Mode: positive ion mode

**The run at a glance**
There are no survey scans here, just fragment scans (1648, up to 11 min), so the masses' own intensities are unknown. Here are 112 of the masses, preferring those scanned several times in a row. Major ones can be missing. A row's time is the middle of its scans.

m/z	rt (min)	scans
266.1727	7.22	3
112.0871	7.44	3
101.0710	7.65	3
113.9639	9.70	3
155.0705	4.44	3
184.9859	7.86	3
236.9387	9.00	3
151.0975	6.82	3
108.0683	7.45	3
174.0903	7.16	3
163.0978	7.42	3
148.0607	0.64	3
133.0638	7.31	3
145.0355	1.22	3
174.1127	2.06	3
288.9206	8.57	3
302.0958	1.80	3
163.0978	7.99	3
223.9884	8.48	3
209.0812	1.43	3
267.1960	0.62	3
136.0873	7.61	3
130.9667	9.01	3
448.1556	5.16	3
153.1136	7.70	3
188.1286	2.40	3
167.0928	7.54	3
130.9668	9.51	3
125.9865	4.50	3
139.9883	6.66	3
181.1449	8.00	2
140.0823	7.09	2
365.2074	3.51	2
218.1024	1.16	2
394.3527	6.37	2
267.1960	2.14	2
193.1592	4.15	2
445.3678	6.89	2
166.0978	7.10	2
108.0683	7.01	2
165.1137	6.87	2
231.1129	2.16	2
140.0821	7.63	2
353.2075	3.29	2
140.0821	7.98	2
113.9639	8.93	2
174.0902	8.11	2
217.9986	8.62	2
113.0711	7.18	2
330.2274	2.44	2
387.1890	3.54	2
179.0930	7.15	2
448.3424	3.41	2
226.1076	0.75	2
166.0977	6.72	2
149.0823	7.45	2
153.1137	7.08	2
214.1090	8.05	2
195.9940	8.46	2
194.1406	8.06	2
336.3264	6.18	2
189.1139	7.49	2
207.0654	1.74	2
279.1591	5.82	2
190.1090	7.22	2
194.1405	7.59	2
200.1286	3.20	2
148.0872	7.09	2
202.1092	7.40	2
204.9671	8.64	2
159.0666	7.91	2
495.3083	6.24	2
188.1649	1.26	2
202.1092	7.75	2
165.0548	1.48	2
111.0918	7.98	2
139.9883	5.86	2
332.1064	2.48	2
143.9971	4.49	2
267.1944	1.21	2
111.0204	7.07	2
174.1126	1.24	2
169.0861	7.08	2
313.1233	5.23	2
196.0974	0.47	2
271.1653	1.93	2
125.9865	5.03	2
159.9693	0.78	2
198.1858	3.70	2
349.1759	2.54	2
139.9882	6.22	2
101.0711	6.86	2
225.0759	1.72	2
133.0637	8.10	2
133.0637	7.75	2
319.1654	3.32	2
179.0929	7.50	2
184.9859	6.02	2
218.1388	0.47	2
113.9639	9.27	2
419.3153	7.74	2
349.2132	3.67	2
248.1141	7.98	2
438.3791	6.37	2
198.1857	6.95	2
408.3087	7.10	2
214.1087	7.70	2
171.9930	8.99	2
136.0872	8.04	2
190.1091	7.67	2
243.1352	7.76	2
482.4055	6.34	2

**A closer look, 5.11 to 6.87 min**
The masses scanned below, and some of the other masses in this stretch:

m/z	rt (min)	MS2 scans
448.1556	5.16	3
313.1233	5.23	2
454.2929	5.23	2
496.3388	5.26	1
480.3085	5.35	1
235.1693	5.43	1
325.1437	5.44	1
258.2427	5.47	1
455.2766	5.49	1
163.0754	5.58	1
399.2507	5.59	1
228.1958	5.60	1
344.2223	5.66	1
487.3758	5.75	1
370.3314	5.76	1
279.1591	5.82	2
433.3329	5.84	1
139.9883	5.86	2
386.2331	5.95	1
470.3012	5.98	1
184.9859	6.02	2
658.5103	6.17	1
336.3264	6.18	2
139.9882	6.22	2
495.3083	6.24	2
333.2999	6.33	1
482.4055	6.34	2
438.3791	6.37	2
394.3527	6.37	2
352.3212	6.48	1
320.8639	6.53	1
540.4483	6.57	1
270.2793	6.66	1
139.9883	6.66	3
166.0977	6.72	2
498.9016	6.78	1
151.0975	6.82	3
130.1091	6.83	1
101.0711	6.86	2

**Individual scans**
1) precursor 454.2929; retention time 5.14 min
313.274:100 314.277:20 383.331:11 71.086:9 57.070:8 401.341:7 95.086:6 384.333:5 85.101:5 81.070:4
Fragments are those of a lysophosphatidylethanolamine. Mass fits LPE 16:0, C21H44NO7P, as [M+H]+.
Annotated peaks:
- 313.274 = C19H37O3+
- 95.086 = C7H11+
- 85.101 = C6H13+
- 81.070 = C6H9+
- 71.086 = C5H11+
- 57.070 = C4H9+

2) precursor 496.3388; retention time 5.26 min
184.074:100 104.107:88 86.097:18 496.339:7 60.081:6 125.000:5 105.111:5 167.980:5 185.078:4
LPC 16:0, C24H50NO7P, [M+H]+; lysophosphatidylcholine by its class-specific fragments.
Annotated peaks:
- 496.339 = precursor
- 184.074 = C5H15NO4P+
- 125.000 = C2H6O4P+
- 104.107 = C5H14NO+
- 86.097 = C5H12N+
- 60.081 = C3H10N+

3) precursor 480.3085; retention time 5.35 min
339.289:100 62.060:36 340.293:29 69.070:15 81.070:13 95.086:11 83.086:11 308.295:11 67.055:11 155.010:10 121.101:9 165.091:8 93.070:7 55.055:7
[M+H]+ of LPE 18:1, C23H46NO7P (rule-based lipid annotation).
Annotated peaks:
- 339.289 = C21H39O3+
- 308.295 = C20H38NO+
- 165.091 = C10H13O2+
- 155.010 = C3H8O5P+
- 121.101 = C9H13+
- 95.086 = C7H11+
- 93.070 = C7H9+
- 83.086 = C6H11+
- 81.070 = C6H9+
- 69.070 = C5H9+
- 67.055 = C5H7+
- 62.060 = C2H8NO+
- 55.055 = C4H7+

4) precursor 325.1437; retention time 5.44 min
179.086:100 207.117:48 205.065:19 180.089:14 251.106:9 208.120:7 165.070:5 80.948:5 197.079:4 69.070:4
Composition C20H21O4+; not identified further.
Annotated peaks:
- 251.106 = C17H15O2+ (loss of C3H6O2)
- 207.117 = C16H15+
- 205.065 = C15H9O+
- 179.086 = C14H11+
- 165.070 = C13H9+
- 69.070 = C5H9+

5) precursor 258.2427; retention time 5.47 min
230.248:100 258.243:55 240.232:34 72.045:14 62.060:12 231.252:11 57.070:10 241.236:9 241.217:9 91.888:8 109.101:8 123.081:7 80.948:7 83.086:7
Ion C15H32NO2+, likely [M+H]+ of C15H31NO2; structure open.
Annotated peaks:
- 258.243 = precursor
- 241.217 = C15H29O2+ (loss of NH3)
- 240.232 = C15H30NO+ (loss of H2O)
- 230.248 = C14H32NO+ (loss of CO)
- 123.081 = C8H11O+
- 109.101 = C8H13+
- 83.086 = C6H11+
- 72.045 = C3H6NO+
- 62.060 = C2H8NO+
- 57.070 = C4H9+
Structure candidates for C15H31NO2 [M+H]+, most likely first:
- CCCCCCCCCCCCN(C=O)CCO (in silico) 20%
- not listed 80%

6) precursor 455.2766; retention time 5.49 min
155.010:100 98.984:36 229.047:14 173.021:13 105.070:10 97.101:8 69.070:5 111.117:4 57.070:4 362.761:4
Ion C21H44O8P+, likely [M+H]+ of C21H43O8P; structure open. Class: Glycerophospholipids.
Annotated peaks:
- 229.047 = C6H14O7P+
- 173.021 = C3H10O6P+
- 155.010 = C3H8O5P+
- 111.117 = C8H15+
- 105.070 = C8H9+
- 98.984 = H4O4P+
- 97.101 = C7H13+
- 69.070 = C5H9+
- 57.070 = C4H9+

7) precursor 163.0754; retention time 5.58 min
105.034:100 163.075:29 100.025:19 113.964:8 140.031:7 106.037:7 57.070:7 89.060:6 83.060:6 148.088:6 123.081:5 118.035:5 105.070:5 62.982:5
Composition C10H11O2+; not identified further. May be an in-source fragment.
Annotated peaks:
- 163.075 = precursor
- 105.070 = C8H9+ (loss of C2H2O2)
- 105.034 = C7H5O+ (loss of C3H6O)

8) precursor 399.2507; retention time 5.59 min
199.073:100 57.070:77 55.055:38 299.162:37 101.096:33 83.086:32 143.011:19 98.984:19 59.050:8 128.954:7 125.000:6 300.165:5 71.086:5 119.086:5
C18H39O7P, seen as [M+H]+; assigned to Tri(butoxyethyl)phosphate, CCCCOCCOP(=O)(OCCOCCCC)OCCOCCCC. Class: Organic phosphoric acids and derivatives.
Annotated peaks:
- 299.162 = C12H28O6P+ (*OP(=O)(OCCOCCCC)OCCOCCCC)
- 199.073 = C6H16O5P+
- 143.011 = C2H8O5P+
- 125.000 = C2H6O4P+
- 119.086 = C9H11+
- 101.096 = C6H13O+ (*CCOCCCC)
- 98.984 = H4O4P+
- 83.086 = C6H11+
- 71.086 = C5H11+
- 59.050 = C3H7O+
- 57.070 = C4H9+ (*CCCC)
- 55.055 = C4H7+
Structure candidates for C18H39O7P [M+H]+, most likely first:
- Tri(butoxyethyl)phosphate, CCCCOCCOP(=O)(OCCOCCCC)OCCOCCCC 95%
- not listed 5%

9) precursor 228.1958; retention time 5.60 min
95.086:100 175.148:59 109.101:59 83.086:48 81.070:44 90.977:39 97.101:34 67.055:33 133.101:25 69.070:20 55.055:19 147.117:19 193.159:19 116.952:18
Composition C13H26NO2+; not identified further. Class: Fatty Acyls.
Annotated peaks:
- 193.159 = C13H21O+ (loss of H2O + NH3)
- 175.148 = C13H19+ (loss of 2 H2O + NH3)
- 147.117 = C11H15+
- 133.101 = C10H13+
- 109.101 = C8H13+
- 97.101 = C7H13+
- 95.086 = C7H11+
- 83.086 = C6H11+
- 81.070 = C6H9+
- 69.070 = C5H9+
- 67.055 = C5H7+
- 55.055 = C4H7+

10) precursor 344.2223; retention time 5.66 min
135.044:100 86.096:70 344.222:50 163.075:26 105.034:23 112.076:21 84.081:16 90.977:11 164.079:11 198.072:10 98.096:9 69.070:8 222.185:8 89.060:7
Formula C21H29NO3, ion [M+H]+. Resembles Piperolein B (N1(C(=O)CCCCCCC=Cc2ccc3c(c2)OCO3)CCCCC1) but not peak for peak; possibly an isomer. Belongs to Organoheterocyclic compounds / Benzodioxoles.
Annotated peaks:
- 344.222 = precursor
- 222.185 = C14H24NO+
- 135.044 = C8H7O2+
- 112.076 = C6H10NO+
- 98.096 = C6H12N+
- 86.096 = C5H12N+
- 84.081 = C5H10N+
- 69.070 = C5H9+

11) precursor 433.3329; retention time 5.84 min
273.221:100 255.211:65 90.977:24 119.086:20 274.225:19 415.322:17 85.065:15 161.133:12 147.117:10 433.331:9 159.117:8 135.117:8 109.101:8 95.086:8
Ion C27H45O4+, likely [M+H]+ of C27H44O4; structure open.
Annotated peaks:
- 433.331 = precursor
- 415.322 = C27H43O3+ (loss of H2O)
- 273.221 = C19H29O+
- 255.211 = C19H27+
- 161.133 = C12H17+
- 159.117 = C12H15+
- 147.117 = C11H15+
- 135.117 = C10H15+
- 119.086 = C9H11+
- 109.101 = C8H13+
- 95.086 = C7H11+
- 85.065 = C5H9O+
Structure candidates for C27H44O4 [M+H]+, most likely first:
- Barbourgenin, CC1C2C(CC3C4CCC5CC(O)CCC5(C)C4CCC32C)OC12CCC(CO)CO2 6%
- CC1COC(C2(O)OC3CC4C5CCC6CC(O)CCC6(C)C5CCC4(C)C3C2C)C1 5%
- not listed 89%

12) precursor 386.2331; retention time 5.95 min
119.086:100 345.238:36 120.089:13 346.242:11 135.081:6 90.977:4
Tentative composition C23H32NO4+. Another ion of the same compound would help confirm this.
Annotated peaks:
- 135.081 = C9H11O+
- 119.086 = C9H11+

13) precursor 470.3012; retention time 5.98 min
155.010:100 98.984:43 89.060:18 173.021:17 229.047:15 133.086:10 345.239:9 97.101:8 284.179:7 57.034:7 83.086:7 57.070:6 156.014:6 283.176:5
Fragments with one fitting formula: 133.086 C6H13O3+, 97.101 C7H13+, 89.060 C4H9O2+, 83.086 C6H11+, 57.070 C4H9+, 57.034 C3H5O+. Commonly read as 89.060 (polyethylene glycol unit), though other structures fit. Candidate ion formulas, none certain: C23H46NNaO5P+, score 0.08. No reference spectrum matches.

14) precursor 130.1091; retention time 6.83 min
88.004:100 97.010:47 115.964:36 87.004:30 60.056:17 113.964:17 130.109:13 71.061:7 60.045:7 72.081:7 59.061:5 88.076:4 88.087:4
Tentative composition C4H12N5+. Much of the strong signal is not assigned to this ion.

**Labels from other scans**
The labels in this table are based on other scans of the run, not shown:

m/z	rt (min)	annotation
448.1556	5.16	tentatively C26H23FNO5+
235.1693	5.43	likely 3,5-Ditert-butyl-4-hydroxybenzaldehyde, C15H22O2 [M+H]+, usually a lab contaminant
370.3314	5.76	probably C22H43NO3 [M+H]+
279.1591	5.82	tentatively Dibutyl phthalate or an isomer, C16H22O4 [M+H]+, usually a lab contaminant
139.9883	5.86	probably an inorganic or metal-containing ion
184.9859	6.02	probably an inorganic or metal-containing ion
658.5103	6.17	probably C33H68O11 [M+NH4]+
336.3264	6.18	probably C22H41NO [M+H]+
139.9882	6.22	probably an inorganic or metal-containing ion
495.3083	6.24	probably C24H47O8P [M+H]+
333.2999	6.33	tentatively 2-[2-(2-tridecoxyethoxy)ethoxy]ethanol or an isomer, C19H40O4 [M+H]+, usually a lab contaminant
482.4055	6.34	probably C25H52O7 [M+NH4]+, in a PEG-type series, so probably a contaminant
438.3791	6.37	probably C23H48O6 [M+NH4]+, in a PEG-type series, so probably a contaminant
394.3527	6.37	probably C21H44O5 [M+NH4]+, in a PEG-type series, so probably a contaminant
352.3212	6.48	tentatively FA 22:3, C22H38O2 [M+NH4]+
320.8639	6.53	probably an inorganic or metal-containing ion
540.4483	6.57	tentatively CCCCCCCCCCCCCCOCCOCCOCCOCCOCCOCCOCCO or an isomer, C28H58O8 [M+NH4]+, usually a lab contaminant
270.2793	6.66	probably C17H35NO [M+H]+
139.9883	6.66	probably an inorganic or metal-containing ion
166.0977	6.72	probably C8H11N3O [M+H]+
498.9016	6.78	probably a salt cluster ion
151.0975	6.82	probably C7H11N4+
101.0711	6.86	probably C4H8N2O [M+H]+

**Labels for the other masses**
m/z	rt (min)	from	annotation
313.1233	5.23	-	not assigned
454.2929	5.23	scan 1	LPE 16:0, C21H44NO7P [M+H]+
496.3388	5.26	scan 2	LPC 16:0, C24H50NO7P [M+H]+
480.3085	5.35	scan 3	LPE 18:1, C23H46NO7P [M+H]+
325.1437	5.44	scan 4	C20H21O4+
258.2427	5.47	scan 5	probably C15H31NO2 [M+H]+
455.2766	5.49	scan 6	probably C21H43O8P [M+H]+
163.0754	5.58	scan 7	C10H11O2+
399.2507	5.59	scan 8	Tri(butoxyethyl)phosphate, C18H39O7P [M+H]+, usually a lab contaminant
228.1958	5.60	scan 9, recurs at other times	C13H26NO2+ (perhaps background, or a peak's tail)
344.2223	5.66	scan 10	tentatively Piperolein B or an isomer, C21H29NO3 [M+H]+
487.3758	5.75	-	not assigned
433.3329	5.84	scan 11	probably C27H44O4 [M+H]+
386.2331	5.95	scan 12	tentatively C23H32NO4+
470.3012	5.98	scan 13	not assigned
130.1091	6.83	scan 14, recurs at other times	tentatively C4H12N5+ (the spectrum may be mixed) (perhaps background, or a peak's tail)